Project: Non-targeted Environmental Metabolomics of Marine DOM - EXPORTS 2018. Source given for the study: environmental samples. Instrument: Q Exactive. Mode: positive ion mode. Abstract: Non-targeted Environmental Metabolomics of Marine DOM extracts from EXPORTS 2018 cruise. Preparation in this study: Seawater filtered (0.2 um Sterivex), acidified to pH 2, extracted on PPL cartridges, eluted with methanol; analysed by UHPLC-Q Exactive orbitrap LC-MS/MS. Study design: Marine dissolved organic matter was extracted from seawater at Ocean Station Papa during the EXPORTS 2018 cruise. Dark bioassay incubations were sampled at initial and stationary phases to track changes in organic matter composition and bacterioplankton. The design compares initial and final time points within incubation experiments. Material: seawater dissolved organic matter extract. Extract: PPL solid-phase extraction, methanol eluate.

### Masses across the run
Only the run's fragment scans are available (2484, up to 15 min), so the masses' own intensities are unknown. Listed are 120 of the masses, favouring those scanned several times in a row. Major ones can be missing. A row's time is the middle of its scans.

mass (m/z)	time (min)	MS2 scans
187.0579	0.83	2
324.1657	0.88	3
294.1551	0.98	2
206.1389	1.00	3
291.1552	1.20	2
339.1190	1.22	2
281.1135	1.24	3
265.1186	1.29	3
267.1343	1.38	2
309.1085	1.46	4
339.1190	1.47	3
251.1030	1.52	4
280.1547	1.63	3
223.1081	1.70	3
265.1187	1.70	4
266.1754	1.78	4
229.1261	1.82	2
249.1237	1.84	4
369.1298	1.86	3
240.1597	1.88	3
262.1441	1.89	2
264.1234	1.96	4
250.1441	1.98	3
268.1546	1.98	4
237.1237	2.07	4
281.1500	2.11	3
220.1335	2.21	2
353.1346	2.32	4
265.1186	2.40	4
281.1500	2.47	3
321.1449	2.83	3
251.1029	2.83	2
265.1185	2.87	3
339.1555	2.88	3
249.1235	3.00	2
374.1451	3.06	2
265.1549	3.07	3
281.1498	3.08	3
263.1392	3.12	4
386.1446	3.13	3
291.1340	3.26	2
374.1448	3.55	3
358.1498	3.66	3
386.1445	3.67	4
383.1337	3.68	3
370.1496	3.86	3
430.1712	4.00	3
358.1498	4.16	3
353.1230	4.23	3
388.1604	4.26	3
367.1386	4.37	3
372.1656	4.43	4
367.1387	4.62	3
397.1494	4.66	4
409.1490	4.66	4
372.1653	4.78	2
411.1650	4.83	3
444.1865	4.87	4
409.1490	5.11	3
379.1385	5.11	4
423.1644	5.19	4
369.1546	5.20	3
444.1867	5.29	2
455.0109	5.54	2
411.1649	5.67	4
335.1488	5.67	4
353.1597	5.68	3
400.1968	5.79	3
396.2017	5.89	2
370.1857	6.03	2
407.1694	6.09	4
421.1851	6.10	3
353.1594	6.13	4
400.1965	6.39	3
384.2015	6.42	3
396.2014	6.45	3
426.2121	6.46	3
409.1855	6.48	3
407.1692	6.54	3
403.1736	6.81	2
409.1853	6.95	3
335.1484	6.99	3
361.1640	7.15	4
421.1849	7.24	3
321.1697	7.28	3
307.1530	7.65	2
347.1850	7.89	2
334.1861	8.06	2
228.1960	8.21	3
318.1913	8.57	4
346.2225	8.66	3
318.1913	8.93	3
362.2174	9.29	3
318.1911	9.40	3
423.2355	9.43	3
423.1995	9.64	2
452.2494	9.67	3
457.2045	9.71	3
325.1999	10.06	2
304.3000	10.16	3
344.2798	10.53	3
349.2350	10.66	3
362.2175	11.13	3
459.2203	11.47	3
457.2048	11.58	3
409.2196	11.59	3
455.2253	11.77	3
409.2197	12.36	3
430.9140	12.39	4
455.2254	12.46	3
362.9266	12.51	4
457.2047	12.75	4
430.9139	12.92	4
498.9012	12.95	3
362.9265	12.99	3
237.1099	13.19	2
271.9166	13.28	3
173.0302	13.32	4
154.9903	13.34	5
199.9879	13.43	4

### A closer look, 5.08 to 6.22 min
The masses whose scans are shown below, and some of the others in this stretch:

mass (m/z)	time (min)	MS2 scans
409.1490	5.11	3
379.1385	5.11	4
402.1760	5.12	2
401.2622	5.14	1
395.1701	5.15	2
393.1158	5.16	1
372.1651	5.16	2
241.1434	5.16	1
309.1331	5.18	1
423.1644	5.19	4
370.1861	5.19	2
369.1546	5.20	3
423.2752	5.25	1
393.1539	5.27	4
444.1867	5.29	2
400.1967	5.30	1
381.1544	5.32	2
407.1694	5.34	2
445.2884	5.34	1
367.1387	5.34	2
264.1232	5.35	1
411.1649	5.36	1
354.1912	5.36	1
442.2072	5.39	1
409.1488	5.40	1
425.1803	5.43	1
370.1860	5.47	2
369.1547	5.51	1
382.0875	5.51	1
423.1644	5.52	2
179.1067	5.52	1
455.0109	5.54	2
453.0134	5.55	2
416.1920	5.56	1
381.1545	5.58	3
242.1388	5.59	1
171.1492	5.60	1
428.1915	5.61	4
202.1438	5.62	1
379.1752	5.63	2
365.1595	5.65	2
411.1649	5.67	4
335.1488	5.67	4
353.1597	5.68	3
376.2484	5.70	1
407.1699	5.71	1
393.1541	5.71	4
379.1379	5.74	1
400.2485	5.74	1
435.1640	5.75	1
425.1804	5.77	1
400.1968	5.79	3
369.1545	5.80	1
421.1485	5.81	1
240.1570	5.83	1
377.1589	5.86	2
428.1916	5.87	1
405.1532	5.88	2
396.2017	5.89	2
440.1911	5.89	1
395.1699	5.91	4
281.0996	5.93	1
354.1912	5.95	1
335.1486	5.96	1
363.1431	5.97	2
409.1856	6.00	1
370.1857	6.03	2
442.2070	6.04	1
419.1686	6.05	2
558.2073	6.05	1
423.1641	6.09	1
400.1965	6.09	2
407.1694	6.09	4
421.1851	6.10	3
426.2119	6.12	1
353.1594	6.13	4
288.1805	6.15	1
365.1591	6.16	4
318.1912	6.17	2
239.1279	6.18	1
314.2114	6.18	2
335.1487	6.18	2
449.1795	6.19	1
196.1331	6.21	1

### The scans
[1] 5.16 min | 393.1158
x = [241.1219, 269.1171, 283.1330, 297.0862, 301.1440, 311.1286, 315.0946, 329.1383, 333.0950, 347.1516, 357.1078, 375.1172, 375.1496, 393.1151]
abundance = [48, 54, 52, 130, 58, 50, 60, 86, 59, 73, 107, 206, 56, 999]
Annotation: Losses from the precursor: C2H4O2 to 333.0950.

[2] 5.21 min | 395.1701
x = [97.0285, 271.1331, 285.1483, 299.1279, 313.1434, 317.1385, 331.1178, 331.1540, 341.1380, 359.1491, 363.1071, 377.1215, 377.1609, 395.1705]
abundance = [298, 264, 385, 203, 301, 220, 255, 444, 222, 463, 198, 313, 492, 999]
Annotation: C20H27O8+; most likely C20H26O8 as [M+H]+. No structure assigned. Estimated probability 0.94. Class: Prenol lipids.
Peak assignments: 97.0285 C5H5O2+; 271.1331 C17H19O3+; 285.1483 C18H21O3+; 299.1279 C18H19O4+; 313.1434 C19H21O4+; 317.1385 C18H21O5+ (loss of C2H6O3); 331.1178 C18H19O6+; 331.1540 C19H23O5+ (loss of CH2O2 + H2O); 341.1380 C20H21O5+ (loss of 3 H2O); 359.1491 C20H23O6+ (loss of 2 H2O); 395.1705 C20H27O8+ (precursor)

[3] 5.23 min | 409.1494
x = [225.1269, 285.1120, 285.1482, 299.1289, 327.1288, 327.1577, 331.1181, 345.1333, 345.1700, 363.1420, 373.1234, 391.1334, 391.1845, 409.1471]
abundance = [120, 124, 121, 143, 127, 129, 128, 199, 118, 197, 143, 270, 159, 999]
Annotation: Ion formula C20H25O9+; adduct and structure open. Estimated probability 0.99.
Peak assignments: 225.1269 C16H17O+; 285.1120 C17H17O4+; 285.1482 C18H21O3+; 299.1289 C18H19O4+; 331.1181 C18H19O6+ (loss of C2H6O3); 345.1333 C19H21O6+ (loss of CH2O2 + H2O); 409.1471 C20H25O9+ (precursor)

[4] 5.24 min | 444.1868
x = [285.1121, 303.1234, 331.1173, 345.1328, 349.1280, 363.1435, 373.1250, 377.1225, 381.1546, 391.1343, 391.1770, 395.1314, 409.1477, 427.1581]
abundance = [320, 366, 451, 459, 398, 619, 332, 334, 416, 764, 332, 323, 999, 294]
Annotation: C20H30NO10+; most likely C20H26O10 as [M+NH4]+. No structure assigned. Estimated probability 0.97.
Peak assignments: 285.1121 C17H17O4+; 303.1234 C17H19O5+; 331.1173 C18H19O6+; 345.1328 C19H21O6+; 349.1280 C18H21O7+; 363.1435 C19H23O7+; 377.1225 C19H21O8+; 381.1546 C19H25O8+ (loss of CH5NO2)

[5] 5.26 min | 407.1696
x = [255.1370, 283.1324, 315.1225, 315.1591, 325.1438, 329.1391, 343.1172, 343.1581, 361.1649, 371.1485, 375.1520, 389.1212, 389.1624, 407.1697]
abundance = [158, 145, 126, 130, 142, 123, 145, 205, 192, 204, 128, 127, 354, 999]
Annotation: Tentative composition C21H27O8+. Estimated probability 0.66.
Peak assignments: 283.1324 C18H19O3+; 315.1225 C18H19O5+ (loss of C3H8O3); 315.1591 C19H23O4+ (loss of C2H4O4); 325.1438 C20H21O4+; 329.1391 C19H21O5+ (loss of C2H6O3); 343.1172 C19H19O6+; 361.1649 C20H25O6+ (loss of CH2O2); 371.1485 C21H23O6+ (loss of 2 H2O); 407.1697 C21H27O8+ (precursor)

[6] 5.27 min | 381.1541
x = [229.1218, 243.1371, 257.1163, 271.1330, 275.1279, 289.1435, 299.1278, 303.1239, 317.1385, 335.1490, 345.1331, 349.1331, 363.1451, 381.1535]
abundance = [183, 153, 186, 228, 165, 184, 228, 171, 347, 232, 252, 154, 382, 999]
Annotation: C19H25O8+; most likely C19H24O8 as [M+H]+. No structure assigned. Estimated probability 0.93.
Peak assignments: 229.1218 C15H17O2+; 243.1371 C16H19O2+; 271.1330 C17H19O3+; 275.1279 C16H19O4+; 289.1435 C17H21O4+ (loss of C2H4O4); 299.1278 C18H19O4+; 317.1385 C18H21O5+ (loss of CH2O2 + H2O); 335.1490 C18H23O6+ (loss of CH2O2); 345.1331 C19H21O6+ (loss of 2 H2O); 381.1535 C19H25O8+ (precursor)

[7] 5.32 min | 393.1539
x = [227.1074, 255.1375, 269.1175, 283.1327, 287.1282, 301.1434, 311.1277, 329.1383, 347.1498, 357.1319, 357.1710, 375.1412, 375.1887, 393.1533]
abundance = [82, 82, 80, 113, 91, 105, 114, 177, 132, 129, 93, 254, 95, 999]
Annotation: Ion formula C20H25O8+; adduct and structure open. Estimated probability 1.00.
Peak assignments: 227.1074 C15H15O2+; 255.1375 C17H19O2+; 269.1175 C17H17O3+; 283.1327 C18H19O3+; 287.1282 C17H19O4+; 301.1434 C18H21O4+ (loss of C2H4O4); 311.1277 C19H19O4+; 329.1383 C19H21O5+ (loss of CH2O2 + H2O); 347.1498 C19H23O6+ (loss of CH2O2); 393.1533 C20H25O8+ (precursor)

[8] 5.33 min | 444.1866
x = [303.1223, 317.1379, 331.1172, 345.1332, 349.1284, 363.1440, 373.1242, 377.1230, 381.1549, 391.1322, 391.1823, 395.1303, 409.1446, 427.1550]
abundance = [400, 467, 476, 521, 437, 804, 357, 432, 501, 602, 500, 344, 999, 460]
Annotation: C20H30NO10+; most likely C20H26O10 as [M+NH4]+. No structure assigned. Estimated probability 0.97.
Peak assignments: 303.1223 C17H19O5+; 317.1379 C18H21O5+; 331.1172 C18H19O6+; 345.1332 C19H21O6+; 349.1284 C18H21O7+; 363.1440 C19H23O7+; 377.1230 C19H21O8+; 381.1549 C19H25O8+ (loss of CH5NO2)

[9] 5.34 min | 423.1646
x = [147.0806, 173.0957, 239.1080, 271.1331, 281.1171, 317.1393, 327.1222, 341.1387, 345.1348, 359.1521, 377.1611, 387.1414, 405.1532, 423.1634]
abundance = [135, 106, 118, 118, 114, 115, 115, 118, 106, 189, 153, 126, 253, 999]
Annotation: Tentative composition C21H27O9+. Estimated probability 0.81.
Peak assignments: 147.0806 C10H11O+; 173.0957 C12H13O+; 271.1331 C17H19O3+; 281.1171 C18H17O3+; 317.1393 C18H21O5+; 327.1222 C19H19O5+; 341.1387 C20H21O5+; 423.1634 C21H27O9+ (precursor)

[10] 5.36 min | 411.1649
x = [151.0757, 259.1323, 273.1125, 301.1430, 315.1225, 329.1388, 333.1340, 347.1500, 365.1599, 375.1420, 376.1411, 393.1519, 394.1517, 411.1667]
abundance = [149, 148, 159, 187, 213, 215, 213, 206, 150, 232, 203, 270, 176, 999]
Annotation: C20H27O9+; most likely C20H26O9 as [M+H]+. No structure assigned. Estimated probability 0.91.
Peak assignments: 151.0757 C9H11O2+; 259.1323 C16H19O3+; 273.1125 C16H17O4+; 301.1430 C18H21O4+; 315.1225 C18H19O5+; 329.1388 C19H21O5+; 333.1340 C18H21O6+ (loss of C2H6O3); 347.1500 C19H23O6+ (loss of CH2O2 + H2O); 365.1599 C19H25O7+ (loss of CH2O2); 411.1667 C20H27O9+ (precursor)

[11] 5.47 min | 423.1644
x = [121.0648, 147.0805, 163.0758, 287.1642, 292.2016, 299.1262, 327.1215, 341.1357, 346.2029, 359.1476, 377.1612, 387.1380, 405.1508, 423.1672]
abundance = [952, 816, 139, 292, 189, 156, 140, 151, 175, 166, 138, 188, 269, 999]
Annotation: Tentative composition C21H27O9+. Estimated probability 0.53.
Peak assignments: 121.0648 C8H9O+; 147.0805 C10H11O+; 163.0758 C10H11O2+; 287.1642 C18H23O3+; 423.1672 C21H27O9+ (precursor)

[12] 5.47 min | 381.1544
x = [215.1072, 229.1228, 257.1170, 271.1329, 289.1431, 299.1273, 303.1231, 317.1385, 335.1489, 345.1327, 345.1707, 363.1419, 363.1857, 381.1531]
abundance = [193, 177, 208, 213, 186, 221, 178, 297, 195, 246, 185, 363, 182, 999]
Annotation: C19H25O8+; most likely C19H24O8 as [M+H]+. No structure assigned. Estimated probability 0.93.
Peak assignments: 215.1072 C14H15O2+; 229.1228 C15H17O2+; 257.1170 C16H17O3+; 271.1329 C17H19O3+; 289.1431 C17H21O4+ (loss of C2H4O4); 299.1273 C18H19O4+; 303.1231 C17H19O5+ (loss of C2H6O3); 317.1385 C18H21O5+ (loss of CH2O2 + H2O); 335.1489 C18H23O6+ (loss of CH2O2); 345.1327 C19H21O6+ (loss of 2 H2O); 381.1531 C19H25O8+ (precursor)

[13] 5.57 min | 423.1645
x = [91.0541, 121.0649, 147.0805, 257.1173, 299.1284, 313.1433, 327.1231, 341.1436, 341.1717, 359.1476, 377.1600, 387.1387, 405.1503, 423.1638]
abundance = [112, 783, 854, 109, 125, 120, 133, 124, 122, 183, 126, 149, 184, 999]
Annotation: Tentative composition C21H27O9+. Estimated probability 0.53.
Peak assignments: 91.0541 C7H7+; 121.0649 C8H9O+; 147.0805 C10H11O+; 257.1173 C16H17O3+; 299.1284 C18H19O4+; 313.1433 C19H21O4+; 327.1231 C19H19O5+; 377.1600 C20H25O7+ (loss of CH2O2); 423.1638 C21H27O9+ (precursor)

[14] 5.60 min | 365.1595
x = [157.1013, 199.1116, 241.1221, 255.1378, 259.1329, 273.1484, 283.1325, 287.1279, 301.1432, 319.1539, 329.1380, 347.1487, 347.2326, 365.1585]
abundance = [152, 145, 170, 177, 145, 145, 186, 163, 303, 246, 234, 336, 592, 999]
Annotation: C19H25O7+; most likely C19H24O7 as [M+H]+. No structure assigned. Estimated probability 0.89.
Peak assignments: 157.1013 C12H13+; 199.1116 C14H15O+; 241.1221 C16H17O2+; 255.1378 C17H19O2+; 259.1329 C16H19O3+; 273.1484 C17H21O3+ (loss of C2H4O4); 283.1325 C18H19O3+; 287.1279 C17H19O4+ (loss of C2H6O3); 301.1432 C18H21O4+ (loss of CH2O2 + H2O); 319.1539 C18H23O5+ (loss of CH2O2); 329.1380 C19H21O5+ (loss of 2 H2O); 347.1487 C19H23O6+ (loss of H2O); 365.1585 C19H25O7+ (precursor)

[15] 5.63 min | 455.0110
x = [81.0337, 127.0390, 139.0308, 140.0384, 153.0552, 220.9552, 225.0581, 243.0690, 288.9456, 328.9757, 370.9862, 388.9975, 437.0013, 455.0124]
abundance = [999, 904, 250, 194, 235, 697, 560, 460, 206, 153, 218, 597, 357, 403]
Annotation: Losses from the precursor: H2O to 437.0013. Low-mass fragments fit 127.0390 C6H7O3+, 81.0337 C5H5O+.

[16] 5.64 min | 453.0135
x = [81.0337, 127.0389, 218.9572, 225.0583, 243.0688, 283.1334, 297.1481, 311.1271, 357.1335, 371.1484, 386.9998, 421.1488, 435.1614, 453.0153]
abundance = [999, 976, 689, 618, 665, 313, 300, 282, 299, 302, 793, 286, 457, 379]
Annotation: Low-mass fragments fit 127.0389 C6H7O3+, 81.0337 C5H5O+.

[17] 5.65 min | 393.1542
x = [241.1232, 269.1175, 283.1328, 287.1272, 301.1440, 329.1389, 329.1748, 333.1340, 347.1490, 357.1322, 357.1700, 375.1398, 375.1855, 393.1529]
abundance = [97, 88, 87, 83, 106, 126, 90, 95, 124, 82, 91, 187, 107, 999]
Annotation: C20H25O8+; most likely C20H24O8 as [M+H]+. No structure assigned. Estimated probability 0.87.
Peak assignments: 241.1232 C16H17O2+; 269.1175 C17H17O3+; 283.1328 C18H19O3+; 287.1272 C17H19O4+; 301.1440 C18H21O4+ (loss of C2H4O4); 329.1389 C19H21O5+ (loss of CH2O2 + H2O); 333.1340 C18H21O6+ (loss of C2H4O2); 347.1490 C19H23O6+ (loss of CH2O2); 393.1529 C20H25O8+ (precursor)

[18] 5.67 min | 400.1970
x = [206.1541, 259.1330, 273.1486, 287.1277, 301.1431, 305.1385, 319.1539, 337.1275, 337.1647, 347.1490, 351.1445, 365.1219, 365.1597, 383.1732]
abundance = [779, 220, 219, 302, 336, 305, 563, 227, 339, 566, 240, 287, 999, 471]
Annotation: Ion formula C19H30NO8+; adduct and structure open. This scan alone may not settle the call. Estimated probability 0.97.
Peak assignments: 206.1541 C13H20NO+; 259.1330 C16H19O3+; 273.1486 C17H21O3+; 287.1277 C17H19O4+; 301.1431 C18H21O4+; 305.1385 C17H21O5+; 319.1539 C18H23O5+; 337.1275 C17H21O7+; 337.1647 C18H25O6+ (loss of CH5NO2); 347.1490 C19H23O6+ (loss of 2 H2O + NH3); 351.1445 C18H23O7+; 365.1597 C19H25O7+ (loss of H2O + NH3)

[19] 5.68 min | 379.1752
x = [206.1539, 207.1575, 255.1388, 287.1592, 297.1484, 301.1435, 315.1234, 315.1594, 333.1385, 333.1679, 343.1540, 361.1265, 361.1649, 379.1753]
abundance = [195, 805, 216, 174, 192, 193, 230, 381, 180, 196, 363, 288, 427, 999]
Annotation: C20H27O7+; most likely C20H26O7 as [M+H]+. No structure assigned. Estimated probability 0.89.
Peak assignments: 255.1388 C17H19O2+; 297.1484 C19H21O3+; 301.1435 C18H21O4+ (loss of C2H6O3); 315.1234 C18H19O5+; 315.1594 C19H23O4+ (loss of CH2O2 + H2O); 343.1540 C20H23O5+ (loss of 2 H2O); 361.1649 C20H25O6+ (loss of H2O); 379.1753 C20H27O7+ (precursor)

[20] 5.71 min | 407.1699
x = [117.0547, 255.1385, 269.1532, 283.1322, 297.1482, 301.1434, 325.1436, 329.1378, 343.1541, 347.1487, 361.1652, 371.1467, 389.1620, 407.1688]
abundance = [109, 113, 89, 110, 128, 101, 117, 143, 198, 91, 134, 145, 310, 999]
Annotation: C21H27O8+; most likely C21H26O8 as [M+H]+. No structure assigned. Estimated probability 0.74.
Peak assignments: 117.0547 C5H9O3+; 255.1385 C17H19O2+; 269.1532 C18H21O2+; 283.1322 C18H19O3+; 297.1482 C19H21O3+; 301.1434 C18H21O4+; 325.1436 C20H21O4+; 329.1378 C19H21O5+ (loss of C2H6O3); 343.1541 C20H23O5+ (loss of CH2O2 + H2O); 347.1487 C19H23O6+ (loss of C2H4O2); 361.1652 C20H25O6+ (loss of CH2O2); 407.1688 C21H27O8+ (precursor)

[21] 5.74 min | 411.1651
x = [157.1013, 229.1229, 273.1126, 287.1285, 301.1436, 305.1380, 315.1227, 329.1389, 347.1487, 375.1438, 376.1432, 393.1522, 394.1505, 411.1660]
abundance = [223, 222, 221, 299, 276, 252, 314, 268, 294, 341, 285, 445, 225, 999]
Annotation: Ion formula C20H27O9+; adduct and structure open. Estimated probability 1.00.
Peak assignments: 157.1013 C12H13+; 229.1229 C15H17O2+; 273.1126 C16H17O4+; 287.1285 C17H19O4+; 301.1436 C18H21O4+; 305.1380 C17H21O5+; 315.1227 C18H19O5+; 329.1389 C19H21O5+; 347.1487 C19H23O6+ (loss of CH2O2 + H2O); 375.1438 C20H23O7+ (loss of 2 H2O); 411.1660 C20H27O9+ (precursor)

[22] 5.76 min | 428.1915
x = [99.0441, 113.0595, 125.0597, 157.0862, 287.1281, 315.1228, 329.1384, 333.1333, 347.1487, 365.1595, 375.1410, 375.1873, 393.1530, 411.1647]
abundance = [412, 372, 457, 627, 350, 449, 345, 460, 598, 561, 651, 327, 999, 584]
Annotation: C20H30NO9+; most likely C20H26O9 as [M+NH4]+. No structure assigned. Estimated probability 0.98.
Peak assignments: 99.0441 C5H7O2+; 113.0595 C6H9O2+; 125.0597 C7H9O2+; 157.0862 C8H13O3+; 287.1281 C17H19O4+; 315.1228 C18H19O5+; 329.1384 C19H21O5+; 333.1333 C18H21O6+; 347.1487 C19H23O6+; 365.1595 C19H25O7+ (loss of CH5NO2); 411.1647 C20H27O9+ (loss of NH3)

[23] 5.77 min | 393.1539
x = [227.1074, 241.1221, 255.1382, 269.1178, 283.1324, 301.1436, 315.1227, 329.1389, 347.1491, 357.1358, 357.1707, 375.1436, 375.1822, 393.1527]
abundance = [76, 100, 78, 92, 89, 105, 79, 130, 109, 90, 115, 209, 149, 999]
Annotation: C20H25O8+; most likely C20H24O8 as [M+H]+. No structure assigned. Estimated probability 0.88.
Peak assignments: 227.1074 C15H15O2+; 241.1221 C16H17O2+; 255.1382 C17H19O2+; 269.1178 C17H17O3+; 283.1324 C18H19O3+; 301.1436 C18H21O4+ (loss of C2H4O4); 315.1227 C18H19O5+ (loss of C2H6O3); 329.1389 C19H21O5+ (loss of CH2O2 + H2O); 347.1491 C19H23O6+ (loss of CH2O2); 375.1436 C20H23O7+ (loss of H2O); 393.1527 C20H25O8+ (precursor)

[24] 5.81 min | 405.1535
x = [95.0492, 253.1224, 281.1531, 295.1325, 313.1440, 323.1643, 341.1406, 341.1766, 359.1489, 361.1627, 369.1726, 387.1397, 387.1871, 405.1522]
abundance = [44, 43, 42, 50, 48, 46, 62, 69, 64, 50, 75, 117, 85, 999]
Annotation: Tentative composition C21H25O8+. This ion alone may not settle the call. Estimated probability 0.62.
Peak assignments: 95.0492 C6H7O+; 253.1224 C17H17O2+; 281.1531 C19H21O2+; 295.1325 C19H19O3+; 313.1440 C19H21O4+ (loss of C2H4O4); 359.1489 C20H23O6+ (loss of CH2O2); 405.1522 C21H25O8+ (precursor)

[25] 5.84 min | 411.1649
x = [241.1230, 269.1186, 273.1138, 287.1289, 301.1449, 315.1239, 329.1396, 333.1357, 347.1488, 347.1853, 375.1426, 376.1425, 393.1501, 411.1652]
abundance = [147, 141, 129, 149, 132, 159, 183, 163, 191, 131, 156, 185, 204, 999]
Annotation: Ion formula C20H27O9+; adduct and structure open. Estimated probability 1.00.
Peak assignments: 241.1230 C16H17O2+; 287.1289 C17H19O4+; 347.1488 C19H23O6+ (loss of CH2O2 + H2O); 411.1652 C20H27O9+ (precursor)

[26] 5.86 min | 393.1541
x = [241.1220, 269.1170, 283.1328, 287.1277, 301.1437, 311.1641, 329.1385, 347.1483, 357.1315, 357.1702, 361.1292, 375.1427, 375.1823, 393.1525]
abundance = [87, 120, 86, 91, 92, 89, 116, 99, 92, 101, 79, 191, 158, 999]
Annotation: C20H25O8+; most likely C20H24O8 as [M+H]+. No structure assigned. Estimated probability 0.87.
Peak assignments: 241.1220 C16H17O2+; 269.1170 C17H17O3+; 283.1328 C18H19O3+; 287.1277 C17H19O4+; 301.1437 C18H21O4+ (loss of C2H4O4); 329.1385 C19H21O5+ (loss of CH2O2 + H2O); 347.1483 C19H23O6+ (loss of CH2O2); 361.1292 C19H21O7+ (loss of CH4O); 393.1525 C20H25O8+ (precursor)

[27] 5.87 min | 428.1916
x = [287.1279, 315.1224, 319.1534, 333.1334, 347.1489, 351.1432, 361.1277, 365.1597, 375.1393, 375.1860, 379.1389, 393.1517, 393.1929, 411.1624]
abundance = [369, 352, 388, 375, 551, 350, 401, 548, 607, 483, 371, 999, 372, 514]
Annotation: C20H30NO9+; most likely C20H26O9 as [M+NH4]+. No structure assigned. Estimated probability 0.98.
Peak assignments: 287.1279 C17H19O4+; 315.1224 C18H19O5+; 319.1534 C18H23O5+; 333.1334 C18H21O6+; 347.1489 C19H23O6+; 351.1432 C18H23O7+ (loss of C2H7NO2); 361.1277 C19H21O7+; 365.1597 C19H25O7+ (loss of CH5NO2); 379.1389 C19H23O8+

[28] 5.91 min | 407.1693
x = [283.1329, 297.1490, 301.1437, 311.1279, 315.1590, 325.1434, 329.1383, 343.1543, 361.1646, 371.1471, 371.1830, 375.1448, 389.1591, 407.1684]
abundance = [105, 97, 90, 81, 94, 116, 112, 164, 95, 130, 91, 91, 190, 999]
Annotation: C21H27O8+; most likely C21H26O8 as [M+H]+. No structure assigned. Estimated probability 0.83.
Peak assignments: 283.1329 C18H19O3+; 297.1490 C19H21O3+; 301.1437 C18H21O4+; 311.1279 C19H19O4+; 315.1590 C19H23O4+ (loss of C2H4O4); 325.1434 C20H21O4+; 329.1383 C19H21O5+ (loss of C2H6O3); 343.1543 C20H23O5+ (loss of CH2O2 + H2O); 361.1646 C20H25O6+ (loss of CH2O2); 375.1448 C20H23O7+ (loss of CH4O); 389.1591 C21H25O7+ (loss of H2O); 407.1684 C21H27O8+ (precursor)

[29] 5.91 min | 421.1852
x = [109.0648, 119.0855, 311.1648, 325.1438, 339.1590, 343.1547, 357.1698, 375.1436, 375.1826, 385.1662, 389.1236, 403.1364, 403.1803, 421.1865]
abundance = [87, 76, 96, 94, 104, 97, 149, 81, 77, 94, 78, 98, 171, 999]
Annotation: C22H29O8+; most likely C22H28O8 as [M+H]+. No structure assigned. Estimated probability 0.88.
Peak assignments: 109.0648 C7H9O+; 119.0855 C9H11+; 311.1648 C20H23O3+; 325.1438 C20H21O4+; 339.1590 C21H23O4+; 343.1547 C20H23O5+ (loss of C2H6O3); 357.1698 C21H25O5+ (loss of CH2O2 + H2O); 375.1436 C20H23O7+ (loss of C2H6O); 421.1865 C22H29O8+ (precursor)

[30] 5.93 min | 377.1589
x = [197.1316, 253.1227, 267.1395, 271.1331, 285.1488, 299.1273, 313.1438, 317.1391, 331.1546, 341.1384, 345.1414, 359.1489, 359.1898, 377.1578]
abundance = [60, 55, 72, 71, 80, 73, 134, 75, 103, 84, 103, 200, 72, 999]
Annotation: Tentative composition C20H25O7+. Estimated probability 0.86.
Peak assignments: 197.1316 C15H17+; 253.1227 C17H17O2+; 271.1331 C17H19O3+; 285.1488 C18H21O3+ (loss of C2H4O4); 299.1273 C18H19O4+ (loss of C2H6O3); 313.1438 C19H21O4+ (loss of CH2O2 + H2O); 317.1391 C18H21O5+ (loss of C2H4O2); 331.1546 C19H23O5+ (loss of CH2O2); 341.1384 C20H21O5+ (loss of 2 H2O); 359.1489 C20H23O6+ (loss of H2O); 377.1578 C20H25O7+ (precursor)
Ranked candidates for C20H24O7 [M+H]+: 0.24 Ailanthone, C=C1C(O)C2(O)OCC34C(CC5C(C)=CC(=O)C(O)C5(C)C23)OC(=O)CC14; 0.04 Shinjudilactone, CC1=CC(=O)C(O)C2(C)C1CC1OC(=O)CC3C(C)C4(O)C(=O)OCC13C42; 0.72 none of these

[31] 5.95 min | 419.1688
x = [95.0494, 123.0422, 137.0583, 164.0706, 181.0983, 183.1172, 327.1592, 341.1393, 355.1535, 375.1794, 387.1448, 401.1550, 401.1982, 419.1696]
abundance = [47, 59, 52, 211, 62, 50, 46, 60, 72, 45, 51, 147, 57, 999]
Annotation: Tentative composition C22H27O8+. This scan alone may not settle the call. Estimated probability 0.73.
Peak assignments: 95.0494 C6H7O+; 183.1172 C14H15+; 327.1592 C20H23O4+ (loss of C2H4O4); 341.1393 C20H21O5+ (loss of C2H6O3); 355.1535 C21H23O5+ (loss of CH2O2 + H2O); 375.1794 C21H27O6+ (loss of CO2); 387.1448 C21H23O7+ (loss of CH4O); 419.1696 C22H27O8+ (precursor)

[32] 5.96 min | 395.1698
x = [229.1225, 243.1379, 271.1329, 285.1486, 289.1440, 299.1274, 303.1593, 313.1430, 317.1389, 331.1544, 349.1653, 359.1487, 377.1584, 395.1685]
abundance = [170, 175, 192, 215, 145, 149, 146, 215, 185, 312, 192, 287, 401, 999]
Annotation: C20H27O8+; most likely C20H26O8 as [M+H]+. No structure assigned. Estimated probability 0.84.
Peak assignments: 229.1225 C15H17O2+; 243.1379 C16H19O2+; 271.1329 C17H19O3+; 285.1486 C18H21O3+; 289.1440 C17H21O4+; 299.1274 C18H19O4+; 303.1593 C18H23O4+ (loss of C2H4O4); 313.1430 C19H21O4+; 317.1389 C18H21O5+ (loss of C2H6O3); 331.1544 C19H23O5+ (loss of CH2O2 + H2O); 349.1653 C19H25O6+ (loss of CH2O2); 359.1487 C20H23O6+ (loss of 2 H2O); 395.1685 C20H27O8+ (precursor)

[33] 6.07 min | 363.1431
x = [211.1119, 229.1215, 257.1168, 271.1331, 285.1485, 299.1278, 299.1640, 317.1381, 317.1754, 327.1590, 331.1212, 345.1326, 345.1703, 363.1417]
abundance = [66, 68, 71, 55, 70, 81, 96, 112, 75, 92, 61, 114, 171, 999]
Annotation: Losses from the precursor: H2O to 345.1326, CH2O2 to 317.1381, CH2O2 + H2O to 299.1278.

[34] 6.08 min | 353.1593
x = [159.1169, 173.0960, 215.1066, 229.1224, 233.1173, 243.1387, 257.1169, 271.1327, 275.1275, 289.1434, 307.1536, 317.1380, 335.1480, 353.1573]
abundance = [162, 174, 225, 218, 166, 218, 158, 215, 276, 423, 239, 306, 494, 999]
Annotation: Losses from the precursor: H2O to 335.1480, 2 H2O to 317.1380, CH2O2 to 307.1536, CH2O2 + H2O to 289.1434. Low-mass fragments fit 159.1169 C12H15+.

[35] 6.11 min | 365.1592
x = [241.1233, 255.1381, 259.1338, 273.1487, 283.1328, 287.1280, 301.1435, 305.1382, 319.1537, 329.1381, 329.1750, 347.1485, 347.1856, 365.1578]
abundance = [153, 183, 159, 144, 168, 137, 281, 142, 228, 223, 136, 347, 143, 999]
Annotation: C19H25O7+; most likely C19H24O7 as [M+H]+. No structure assigned. Estimated probability 0.89.
Peak assignments: 241.1233 C16H17O2+; 255.1381 C17H19O2+; 259.1338 C16H19O3+; 273.1487 C17H21O3+ (loss of C2H4O4); 283.1328 C18H19O3+; 287.1280 C17H19O4+ (loss of C2H6O3); 301.1435 C18H21O4+ (loss of CH2O2 + H2O); 305.1382 C17H21O5+ (loss of C2H4O2); 319.1537 C18H23O5+ (loss of CH2O2); 329.1381 C19H21O5+ (loss of 2 H2O); 347.1485 C19H23O6+ (loss of H2O); 365.1578 C19H25O7+ (precursor)

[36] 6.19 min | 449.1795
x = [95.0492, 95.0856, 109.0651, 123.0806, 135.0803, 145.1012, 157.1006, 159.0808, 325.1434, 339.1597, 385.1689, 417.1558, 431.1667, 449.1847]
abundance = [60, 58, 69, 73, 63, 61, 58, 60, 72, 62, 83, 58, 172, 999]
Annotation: Low-mass fragments fit 145.1012 C11H13+, 135.0803 C9H11O+, 109.0651 C7H9O+, 95.0856 C7H11+, 95.0492 C6H7O+.

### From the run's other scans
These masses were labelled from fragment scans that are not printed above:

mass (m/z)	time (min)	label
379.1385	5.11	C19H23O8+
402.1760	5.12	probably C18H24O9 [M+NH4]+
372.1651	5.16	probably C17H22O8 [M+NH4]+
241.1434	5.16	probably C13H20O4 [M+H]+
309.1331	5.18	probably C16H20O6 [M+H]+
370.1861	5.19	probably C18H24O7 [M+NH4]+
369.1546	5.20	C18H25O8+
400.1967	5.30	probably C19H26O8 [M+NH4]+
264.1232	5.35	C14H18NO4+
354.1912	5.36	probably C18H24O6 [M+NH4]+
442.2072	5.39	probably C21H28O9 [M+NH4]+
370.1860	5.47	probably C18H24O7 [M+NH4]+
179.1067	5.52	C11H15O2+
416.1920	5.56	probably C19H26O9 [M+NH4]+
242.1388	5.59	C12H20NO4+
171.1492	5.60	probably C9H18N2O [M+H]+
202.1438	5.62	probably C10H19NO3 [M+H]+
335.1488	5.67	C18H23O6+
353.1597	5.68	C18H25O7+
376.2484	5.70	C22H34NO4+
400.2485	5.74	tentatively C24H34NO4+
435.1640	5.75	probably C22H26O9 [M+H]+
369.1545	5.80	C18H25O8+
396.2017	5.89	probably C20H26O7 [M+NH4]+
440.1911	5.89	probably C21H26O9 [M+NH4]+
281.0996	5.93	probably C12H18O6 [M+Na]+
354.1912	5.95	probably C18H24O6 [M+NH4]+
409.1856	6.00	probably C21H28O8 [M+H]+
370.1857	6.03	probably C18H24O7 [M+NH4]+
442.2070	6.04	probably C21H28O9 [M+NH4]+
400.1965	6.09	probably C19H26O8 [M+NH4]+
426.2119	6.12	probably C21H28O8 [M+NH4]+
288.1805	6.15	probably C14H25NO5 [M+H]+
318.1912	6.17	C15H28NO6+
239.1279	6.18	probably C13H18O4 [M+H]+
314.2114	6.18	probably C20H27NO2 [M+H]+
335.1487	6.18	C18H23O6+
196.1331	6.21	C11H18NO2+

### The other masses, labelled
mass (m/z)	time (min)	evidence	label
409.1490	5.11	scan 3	C20H25O9+
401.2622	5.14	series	probably an ethoxylated polymer, one of a series 44.026 Da apart in neutral mass
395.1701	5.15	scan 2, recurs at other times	probably C20H26O8 [M+H]+ (perhaps background, or a peak's tail)
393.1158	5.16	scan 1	unknown
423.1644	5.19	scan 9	tentatively C21H27O9+
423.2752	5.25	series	probably an ethoxylated polymer, one of a series 44.026 Da apart in neutral mass
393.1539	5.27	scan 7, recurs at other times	C20H25O8+ (perhaps background, or a peak's tail)
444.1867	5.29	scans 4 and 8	probably C20H26O10 [M+NH4]+
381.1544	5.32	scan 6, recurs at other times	probably C19H24O8 [M+H]+ (perhaps background, or a peak's tail)
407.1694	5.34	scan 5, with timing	probably [M+H-H2O]+ of the molecule that gives 442.2072 (C21H28O9)
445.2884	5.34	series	probably an ethoxylated polymer, one of a series 44.026 Da apart in neutral mass
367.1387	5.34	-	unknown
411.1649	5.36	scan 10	probably C20H26O9 [M+H]+
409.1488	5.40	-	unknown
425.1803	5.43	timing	probably [M+H]+ of the molecule that gives 442.2072 (C21H28O9)
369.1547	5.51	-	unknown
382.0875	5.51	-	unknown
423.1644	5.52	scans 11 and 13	tentatively C21H27O9+
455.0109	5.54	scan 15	unknown
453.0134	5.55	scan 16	unknown
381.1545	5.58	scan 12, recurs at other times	probably C19H24O8 [M+H]+ (perhaps background, or a peak's tail)
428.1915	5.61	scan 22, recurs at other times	probably C20H26O9 [M+NH4]+ (perhaps background, or a peak's tail)
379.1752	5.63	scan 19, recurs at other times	probably C20H26O7 [M+H]+ (perhaps background, or a peak's tail)
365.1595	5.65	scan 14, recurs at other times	probably C19H24O7 [M+H]+ (perhaps background, or a peak's tail)
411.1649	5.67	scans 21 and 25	C20H27O9+
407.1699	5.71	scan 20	probably C21H26O8 [M+H]+
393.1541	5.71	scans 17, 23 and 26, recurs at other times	probably C20H24O8 [M+H]+ (perhaps background, or a peak's tail)
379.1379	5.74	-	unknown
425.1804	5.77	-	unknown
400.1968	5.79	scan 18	probably C19H30NO8+
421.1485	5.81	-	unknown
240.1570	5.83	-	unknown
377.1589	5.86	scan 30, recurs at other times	tentatively C20H25O7+ (perhaps background, or a peak's tail)
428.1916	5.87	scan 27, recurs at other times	probably C20H26O9 [M+NH4]+ (perhaps background, or a peak's tail)
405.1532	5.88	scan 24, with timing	probably [M+H-H2O]+ of the molecule that gives 440.1911 (C21H26O9)
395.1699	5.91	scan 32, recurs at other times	probably C20H26O8 [M+H]+ (perhaps background, or a peak's tail)
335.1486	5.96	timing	probably [M+H-H2O]+ of the molecule that gives 370.1857 (C18H24O7)
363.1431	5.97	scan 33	unknown
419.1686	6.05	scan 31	tentatively C22H27O8+
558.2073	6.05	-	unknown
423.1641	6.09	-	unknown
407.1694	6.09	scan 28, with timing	probably [M+H-H2O]+ of the molecule that gives 442.2070 (C21H28O9)
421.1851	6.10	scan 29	probably C22H28O8 [M+H]+
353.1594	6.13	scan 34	unknown
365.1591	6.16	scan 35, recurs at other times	probably C19H24O7 [M+H]+ (perhaps background, or a peak's tail)
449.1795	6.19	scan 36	unknown

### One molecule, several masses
- At 5.39 min, 3 masses probably come from one molecule, C21H28O9: 442.2072 [M+NH4]+, 425.1803 [M+H]+ and 407.1694 [M+H-H2O]+.
- At 5.89 min, 2 masses probably come from one molecule, C21H26O9: 440.1911 [M+NH4]+ and 405.1532 [M+H-H2O]+.
- At 6.03 min, 2 masses probably come from one molecule, C18H24O7: 370.1857 [M+NH4]+ and 335.1486 [M+H-H2O]+.
- At 6.04 min, 2 masses probably come from one molecule, C21H28O9: 442.2070 [M+NH4]+ and 407.1694 [M+H-H2O]+.